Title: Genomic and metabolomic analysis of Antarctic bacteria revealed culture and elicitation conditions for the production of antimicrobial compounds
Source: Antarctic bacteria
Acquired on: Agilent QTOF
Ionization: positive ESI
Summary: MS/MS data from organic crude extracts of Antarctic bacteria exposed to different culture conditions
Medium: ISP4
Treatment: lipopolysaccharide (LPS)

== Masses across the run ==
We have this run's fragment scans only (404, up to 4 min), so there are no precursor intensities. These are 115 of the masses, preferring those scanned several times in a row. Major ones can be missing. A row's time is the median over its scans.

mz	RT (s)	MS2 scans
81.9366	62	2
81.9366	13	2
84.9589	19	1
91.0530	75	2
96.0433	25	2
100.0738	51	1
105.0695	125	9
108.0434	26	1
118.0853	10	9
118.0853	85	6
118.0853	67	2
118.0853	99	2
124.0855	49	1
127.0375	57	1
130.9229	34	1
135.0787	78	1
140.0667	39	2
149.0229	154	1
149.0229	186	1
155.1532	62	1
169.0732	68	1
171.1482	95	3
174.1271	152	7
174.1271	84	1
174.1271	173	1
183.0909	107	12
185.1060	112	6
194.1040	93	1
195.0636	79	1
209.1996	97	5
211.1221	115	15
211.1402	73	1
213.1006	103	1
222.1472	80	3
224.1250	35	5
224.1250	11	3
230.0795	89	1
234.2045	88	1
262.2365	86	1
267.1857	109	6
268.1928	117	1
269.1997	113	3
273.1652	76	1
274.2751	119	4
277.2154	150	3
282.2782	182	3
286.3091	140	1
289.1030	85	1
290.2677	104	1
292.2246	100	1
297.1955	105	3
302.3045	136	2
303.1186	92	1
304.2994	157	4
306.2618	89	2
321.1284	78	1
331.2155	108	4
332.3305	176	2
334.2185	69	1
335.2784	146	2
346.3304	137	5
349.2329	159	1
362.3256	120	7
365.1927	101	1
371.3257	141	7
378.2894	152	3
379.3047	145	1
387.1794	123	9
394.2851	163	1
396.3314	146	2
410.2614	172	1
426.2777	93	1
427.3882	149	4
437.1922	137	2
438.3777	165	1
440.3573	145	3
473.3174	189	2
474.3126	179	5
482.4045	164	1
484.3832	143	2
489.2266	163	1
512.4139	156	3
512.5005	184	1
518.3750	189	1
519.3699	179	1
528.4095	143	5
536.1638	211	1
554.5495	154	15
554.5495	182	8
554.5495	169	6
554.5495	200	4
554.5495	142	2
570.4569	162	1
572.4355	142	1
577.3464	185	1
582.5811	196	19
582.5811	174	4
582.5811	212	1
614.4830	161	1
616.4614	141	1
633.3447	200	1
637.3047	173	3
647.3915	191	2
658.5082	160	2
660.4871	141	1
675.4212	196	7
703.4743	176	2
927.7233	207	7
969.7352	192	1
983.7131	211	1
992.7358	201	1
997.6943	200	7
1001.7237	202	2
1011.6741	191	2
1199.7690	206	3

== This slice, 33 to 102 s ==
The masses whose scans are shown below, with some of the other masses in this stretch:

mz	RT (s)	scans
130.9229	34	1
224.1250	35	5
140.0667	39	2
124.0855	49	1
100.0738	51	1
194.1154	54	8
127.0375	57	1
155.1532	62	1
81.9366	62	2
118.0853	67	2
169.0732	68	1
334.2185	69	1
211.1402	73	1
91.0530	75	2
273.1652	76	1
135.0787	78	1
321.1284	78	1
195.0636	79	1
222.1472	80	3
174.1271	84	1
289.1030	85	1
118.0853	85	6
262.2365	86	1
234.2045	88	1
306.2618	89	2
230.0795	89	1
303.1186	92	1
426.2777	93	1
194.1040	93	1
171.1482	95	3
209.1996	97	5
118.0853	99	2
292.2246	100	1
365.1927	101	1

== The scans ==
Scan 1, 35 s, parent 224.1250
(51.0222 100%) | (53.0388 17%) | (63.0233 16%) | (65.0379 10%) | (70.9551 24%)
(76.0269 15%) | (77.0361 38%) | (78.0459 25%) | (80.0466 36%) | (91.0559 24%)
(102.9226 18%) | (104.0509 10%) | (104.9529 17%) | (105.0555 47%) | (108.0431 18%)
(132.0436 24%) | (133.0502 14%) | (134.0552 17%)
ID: The ion is C12H18NO3+. This scan alone may not settle the call.
Peaks:
51.0222 = C4H3+
53.0388 = C4H5+
63.0233 = C5H3+
65.0379 = C5H5+
105.0555 = C4H9O3+
108.0431 = C6H6NO+

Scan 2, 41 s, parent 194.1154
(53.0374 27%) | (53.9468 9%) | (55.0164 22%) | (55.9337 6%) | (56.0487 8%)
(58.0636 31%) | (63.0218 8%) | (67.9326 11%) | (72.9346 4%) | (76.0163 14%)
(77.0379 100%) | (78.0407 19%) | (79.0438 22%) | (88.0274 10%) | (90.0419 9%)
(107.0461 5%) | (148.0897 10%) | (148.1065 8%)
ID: Ion formula probably C11H16NO2+.
Peaks:
53.0374 = C4H5+
55.0164 = C3H3O+
56.0487 = C3H6N+
58.0636 = C3H8N+
63.0218 = C5H3+
77.0379 = C6H5+

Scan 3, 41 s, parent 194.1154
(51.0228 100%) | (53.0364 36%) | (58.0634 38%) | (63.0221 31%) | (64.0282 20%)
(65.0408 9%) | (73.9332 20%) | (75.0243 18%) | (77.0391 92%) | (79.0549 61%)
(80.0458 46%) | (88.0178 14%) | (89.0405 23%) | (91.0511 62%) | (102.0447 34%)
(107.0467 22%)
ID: Ion formula probably C11H16NO2+.
Peaks:
51.0228 = C4H3+
58.0634 = C3H8N+
63.0221 = C5H3+
77.0391 = C6H5+
79.0549 = C6H7+

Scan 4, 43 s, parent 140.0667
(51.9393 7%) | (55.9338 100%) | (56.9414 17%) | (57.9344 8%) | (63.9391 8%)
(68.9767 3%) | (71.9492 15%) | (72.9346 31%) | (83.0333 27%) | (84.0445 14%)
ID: Ion formula probably C5H11NNaO2+. Another ion of the same compound would help confirm this. Some main peaks are unassigned, so the spectrum may be mixed.

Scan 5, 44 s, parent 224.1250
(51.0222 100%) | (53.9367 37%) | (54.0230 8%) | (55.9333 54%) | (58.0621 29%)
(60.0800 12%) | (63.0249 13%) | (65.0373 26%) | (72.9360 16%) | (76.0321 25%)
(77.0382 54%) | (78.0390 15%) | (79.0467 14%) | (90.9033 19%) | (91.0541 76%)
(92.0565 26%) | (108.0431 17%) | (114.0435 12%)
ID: The ion is C12H18NO3+. This scan alone may not settle the call.
Peaks:
51.0222 = C4H3+
60.0800 = C3H10N+
65.0373 = C5H5+
77.0382 = C6H5+
91.0541 = C7H7+
108.0431 = C6H6NO+

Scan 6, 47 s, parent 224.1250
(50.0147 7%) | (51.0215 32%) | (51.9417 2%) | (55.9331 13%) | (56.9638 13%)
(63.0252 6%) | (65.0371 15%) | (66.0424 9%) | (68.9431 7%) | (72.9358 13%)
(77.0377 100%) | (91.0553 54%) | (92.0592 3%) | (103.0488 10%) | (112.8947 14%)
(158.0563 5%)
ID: The ion is C12H18NO3+. This scan alone may not settle the call.
Peaks:
51.0215 = C4H3+
65.0371 = C5H5+
77.0377 = C6H5+
91.0553 = C7H7+

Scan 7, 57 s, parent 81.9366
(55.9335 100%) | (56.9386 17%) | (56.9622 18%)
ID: Reads as inorganic or metal-containing ion.

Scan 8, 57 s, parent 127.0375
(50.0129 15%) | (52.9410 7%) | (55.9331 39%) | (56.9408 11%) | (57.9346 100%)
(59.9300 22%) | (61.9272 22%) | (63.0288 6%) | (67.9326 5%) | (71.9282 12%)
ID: Reads as inorganic or metal-containing ion.

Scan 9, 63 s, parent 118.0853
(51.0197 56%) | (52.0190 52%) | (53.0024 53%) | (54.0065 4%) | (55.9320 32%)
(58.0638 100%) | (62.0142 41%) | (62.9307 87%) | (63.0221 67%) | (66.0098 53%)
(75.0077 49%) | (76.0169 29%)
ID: Ion formula probably C5H12NO2+.

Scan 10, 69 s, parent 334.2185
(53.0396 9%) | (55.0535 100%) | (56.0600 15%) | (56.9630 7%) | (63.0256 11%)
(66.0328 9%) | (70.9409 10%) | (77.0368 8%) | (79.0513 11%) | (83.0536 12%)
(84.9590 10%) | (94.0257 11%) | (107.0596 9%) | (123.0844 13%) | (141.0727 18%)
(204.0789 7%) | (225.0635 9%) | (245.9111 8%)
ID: By mass alone: 55.0535 C4H7+, 53.0396 C4H5+. Candidate ion formulas, none certain: C20H32NOS+ 0.15. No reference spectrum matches.

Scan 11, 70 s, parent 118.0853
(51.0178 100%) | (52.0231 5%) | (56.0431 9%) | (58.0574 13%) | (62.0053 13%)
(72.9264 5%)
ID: Ion formula probably C5H12NO2+. Some main peaks are unassigned, so the spectrum may be mixed.

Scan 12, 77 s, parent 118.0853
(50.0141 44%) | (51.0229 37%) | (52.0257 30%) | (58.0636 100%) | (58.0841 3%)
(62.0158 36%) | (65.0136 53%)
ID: Ion formula probably C5H12NO2+. Class: Carboxylic acids and derivatives.
Peaks:
51.0229 = C4H3+
58.0636 = C3H8N+ (loss of C2H4O2)

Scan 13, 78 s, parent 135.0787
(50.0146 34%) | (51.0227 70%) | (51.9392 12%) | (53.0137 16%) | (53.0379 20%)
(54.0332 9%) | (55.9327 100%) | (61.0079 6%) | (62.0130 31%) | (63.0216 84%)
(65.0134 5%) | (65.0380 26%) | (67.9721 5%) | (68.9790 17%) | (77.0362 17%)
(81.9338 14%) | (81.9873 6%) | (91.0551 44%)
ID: Formula: undetermined. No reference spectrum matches.

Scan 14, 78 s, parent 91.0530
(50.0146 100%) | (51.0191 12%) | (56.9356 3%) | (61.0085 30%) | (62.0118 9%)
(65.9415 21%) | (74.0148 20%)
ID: Ion formula probably C7H7+.

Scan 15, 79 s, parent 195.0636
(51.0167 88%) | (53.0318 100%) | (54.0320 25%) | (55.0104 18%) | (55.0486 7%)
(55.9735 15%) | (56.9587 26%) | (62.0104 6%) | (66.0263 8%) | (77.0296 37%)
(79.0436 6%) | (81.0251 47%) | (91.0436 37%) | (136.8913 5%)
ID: Ion formula probably C10H11O4+. This scan alone may not settle the call. Some main peaks are unassigned, so the spectrum may be mixed.

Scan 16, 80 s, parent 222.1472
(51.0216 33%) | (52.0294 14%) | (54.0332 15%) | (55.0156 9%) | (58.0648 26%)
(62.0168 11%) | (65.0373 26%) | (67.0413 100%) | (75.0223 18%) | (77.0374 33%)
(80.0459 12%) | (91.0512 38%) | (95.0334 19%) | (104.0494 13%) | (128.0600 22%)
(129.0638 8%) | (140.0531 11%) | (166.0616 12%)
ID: The ion is C13H20NO2+. This scan alone may not settle the call.
Peaks:
51.0216 = C4H3+
54.0332 = C3H4N+
58.0648 = C3H8N+
65.0373 = C5H5+
77.0374 = C6H5+
104.0494 = C7H6N+

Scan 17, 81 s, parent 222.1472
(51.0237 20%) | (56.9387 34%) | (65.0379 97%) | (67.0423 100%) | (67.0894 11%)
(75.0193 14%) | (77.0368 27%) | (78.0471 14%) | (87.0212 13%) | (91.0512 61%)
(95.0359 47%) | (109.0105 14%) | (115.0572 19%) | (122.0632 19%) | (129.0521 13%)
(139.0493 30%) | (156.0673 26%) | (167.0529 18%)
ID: The ion is C13H20NO2+. This scan alone may not settle the call.
Peaks:
51.0237 = C4H3+
65.0379 = C5H5+
77.0368 = C6H5+

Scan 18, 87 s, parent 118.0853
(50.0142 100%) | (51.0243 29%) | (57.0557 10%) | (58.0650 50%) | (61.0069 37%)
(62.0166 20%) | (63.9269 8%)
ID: Ion formula probably C5H12NO2+.
Peaks:
51.0243 = C4H3+
58.0650 = C3H8N+ (loss of C2H4O2)

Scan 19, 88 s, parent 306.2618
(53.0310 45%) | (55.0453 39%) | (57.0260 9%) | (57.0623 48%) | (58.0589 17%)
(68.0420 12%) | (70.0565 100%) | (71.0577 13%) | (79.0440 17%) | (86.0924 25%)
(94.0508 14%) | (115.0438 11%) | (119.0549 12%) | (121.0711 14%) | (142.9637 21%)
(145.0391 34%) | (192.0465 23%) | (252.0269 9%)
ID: Ion formula probably C16H36NO4+. This scan alone may not settle the call. Some main peaks are unassigned, so the spectrum may be mixed.

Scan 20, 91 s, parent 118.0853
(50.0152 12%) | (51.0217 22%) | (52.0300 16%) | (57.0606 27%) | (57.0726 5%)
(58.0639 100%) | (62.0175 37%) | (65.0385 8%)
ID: Ion formula probably C5H12NO2+. Class: Carboxylic acids and derivatives.
Peaks:
51.0217 = C4H3+
58.0639 = C3H8N+ (loss of C2H4O2)
65.0385 = C5H5+ (loss of 2 H2O + NH3)

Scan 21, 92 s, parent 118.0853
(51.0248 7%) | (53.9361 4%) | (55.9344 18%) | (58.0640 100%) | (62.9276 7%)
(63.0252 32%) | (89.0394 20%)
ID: The ion is C5H12NO2+. This scan alone may not settle the call.
Peaks:
58.0640 = C3H8N+ (loss of C2H4O2)

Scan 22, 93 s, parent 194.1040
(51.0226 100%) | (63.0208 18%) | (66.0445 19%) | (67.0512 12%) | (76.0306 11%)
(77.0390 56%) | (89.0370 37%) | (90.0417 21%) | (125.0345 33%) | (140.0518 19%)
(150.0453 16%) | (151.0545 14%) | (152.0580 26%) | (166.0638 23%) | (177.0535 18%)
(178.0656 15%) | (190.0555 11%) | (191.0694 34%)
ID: Mass differences fit C3H6 to 152.0580. Formula: undetermined. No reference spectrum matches.

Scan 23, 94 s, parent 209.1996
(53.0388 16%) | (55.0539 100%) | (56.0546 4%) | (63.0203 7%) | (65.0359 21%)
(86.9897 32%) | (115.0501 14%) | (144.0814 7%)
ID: The ion is C13H25N2+. This scan alone may not settle the call.
Peaks:
53.0388 = C4H5+
55.0539 = C4H7+

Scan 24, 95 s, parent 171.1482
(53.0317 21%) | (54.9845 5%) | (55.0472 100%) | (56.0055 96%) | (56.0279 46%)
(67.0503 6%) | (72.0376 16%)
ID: Ion formula probably C9H19N2O+. This scan alone may not settle the call. Some main peaks are unassigned, so the spectrum may be mixed.

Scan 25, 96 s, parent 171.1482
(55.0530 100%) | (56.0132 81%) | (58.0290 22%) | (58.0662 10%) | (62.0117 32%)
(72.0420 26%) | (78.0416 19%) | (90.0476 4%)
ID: Ion formula probably C9H19N2O+.
Candidates for C9H18N2O [M+H]+, with the chance of each:
0.13 1,3-diethyl-1,3-diazepan-2-one, CCN1CCCCN(CC)C1=O
0.03 3-Cyclohexyl-1,1-dimethylurea, CN(C)C(=O)NC1CCCCC1
0.84 other
Peaks:
55.0530 = C4H7+
56.0132 = C2H2NO+
58.0290 = C2H4NO+
58.0662 = C3H8N+

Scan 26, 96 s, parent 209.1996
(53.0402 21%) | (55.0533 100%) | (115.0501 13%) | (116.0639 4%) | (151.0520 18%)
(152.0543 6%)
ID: The ion is C13H25N2+. This scan alone may not settle the call.
Candidates for C13H24N2 [M+H]+, with the chance of each:
0.11 N,N'-dicyclohexylmethanimidamide, C(=NC1CCCCC1)NC1CCCCC1
0.89 other
Peaks:
55.0533 = C4H7+

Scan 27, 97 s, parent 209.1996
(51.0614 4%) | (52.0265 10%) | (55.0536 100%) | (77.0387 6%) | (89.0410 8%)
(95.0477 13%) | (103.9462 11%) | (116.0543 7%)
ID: The ion is C13H25N2+. This scan alone may not settle the call.
Candidates for C13H24N2 [M+H]+, with the chance of each:
0.13 N,N'-dicyclohexylmethanimidamide, C(=NC1CCCCC1)NC1CCCCC1
0.87 other
Peaks:
55.0536 = C4H7+
77.0387 = C6H5+

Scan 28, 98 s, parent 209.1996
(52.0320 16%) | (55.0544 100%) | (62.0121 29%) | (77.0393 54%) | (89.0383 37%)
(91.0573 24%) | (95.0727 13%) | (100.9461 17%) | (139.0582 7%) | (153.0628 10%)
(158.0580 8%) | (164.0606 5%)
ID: The ion is C13H25N2+. This scan alone may not settle the call.
Peaks:
55.0544 = C4H7+
77.0393 = C6H5+
89.0383 = C7H5+

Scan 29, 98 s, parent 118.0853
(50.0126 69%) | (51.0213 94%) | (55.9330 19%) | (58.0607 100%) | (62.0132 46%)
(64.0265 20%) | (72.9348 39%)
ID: The ion is C5H12NO2+. This scan alone may not settle the call. Some main peaks are unassigned, so the spectrum may be mixed.

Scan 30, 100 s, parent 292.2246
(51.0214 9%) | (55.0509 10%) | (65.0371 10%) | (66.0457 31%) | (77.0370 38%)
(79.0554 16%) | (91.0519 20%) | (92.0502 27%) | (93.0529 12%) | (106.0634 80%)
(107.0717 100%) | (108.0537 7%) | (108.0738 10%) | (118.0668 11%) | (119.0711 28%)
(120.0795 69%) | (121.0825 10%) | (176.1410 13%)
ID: Candidate ion formulas, none certain: C18H30NO2+ 0.57. Top candidate: [M+H]+ of C18H29NO2. Assuming C18H30NO2+: fragment formulas: 176.1410 C12H18N+, 120.0795 C8H10N+, 106.0634 C7H8N+, 92.0502 C6H6N+, 79.0554 C6H7+, 77.0370 C6H5+, 65.0371 C5H5+, 51.0214 C4H3+. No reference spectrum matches.

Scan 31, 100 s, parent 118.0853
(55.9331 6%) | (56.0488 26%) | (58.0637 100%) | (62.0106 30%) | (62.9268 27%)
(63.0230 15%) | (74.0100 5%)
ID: Ion formula probably C5H12NO2+.
Peaks:
56.0488 = C3H6N+ (loss of C2H6O2)
58.0637 = C3H8N+ (loss of C2H4O2)

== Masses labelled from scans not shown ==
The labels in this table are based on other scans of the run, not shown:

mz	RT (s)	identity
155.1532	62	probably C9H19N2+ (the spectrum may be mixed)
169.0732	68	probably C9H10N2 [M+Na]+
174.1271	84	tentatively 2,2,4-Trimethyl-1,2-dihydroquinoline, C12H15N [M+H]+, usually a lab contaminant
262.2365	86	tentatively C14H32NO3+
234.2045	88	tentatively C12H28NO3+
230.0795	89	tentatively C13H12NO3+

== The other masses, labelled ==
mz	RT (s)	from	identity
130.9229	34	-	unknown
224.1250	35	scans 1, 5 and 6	probably C12H18NO3+
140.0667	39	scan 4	tentatively C5H11NNaO2+ (the spectrum may be mixed)
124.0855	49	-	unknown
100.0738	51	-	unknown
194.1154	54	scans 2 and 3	tentatively C11H16NO2+
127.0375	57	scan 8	probably an inorganic or metal-containing ion
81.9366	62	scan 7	probably an inorganic or metal-containing ion
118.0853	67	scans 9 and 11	tentatively C5H12NO2+
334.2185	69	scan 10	unknown
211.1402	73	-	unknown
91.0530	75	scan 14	tentatively C7H7+
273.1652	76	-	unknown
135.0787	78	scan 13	unknown
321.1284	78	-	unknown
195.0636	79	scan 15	tentatively C10H11O4+ (the spectrum may be mixed)
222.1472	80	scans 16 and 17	probably C13H20NO2+
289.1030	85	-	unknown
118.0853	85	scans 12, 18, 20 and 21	tentatively C5H12NO2+
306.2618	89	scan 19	tentatively C16H36NO4+ (the spectrum may be mixed)
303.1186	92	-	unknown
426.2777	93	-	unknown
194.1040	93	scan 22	unknown
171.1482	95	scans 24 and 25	tentatively C9H19N2O+ (the spectrum may be mixed)
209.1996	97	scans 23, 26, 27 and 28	probably C13H25N2+
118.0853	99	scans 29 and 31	probably C5H12NO2+ (the spectrum may be mixed)
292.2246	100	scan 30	unknown
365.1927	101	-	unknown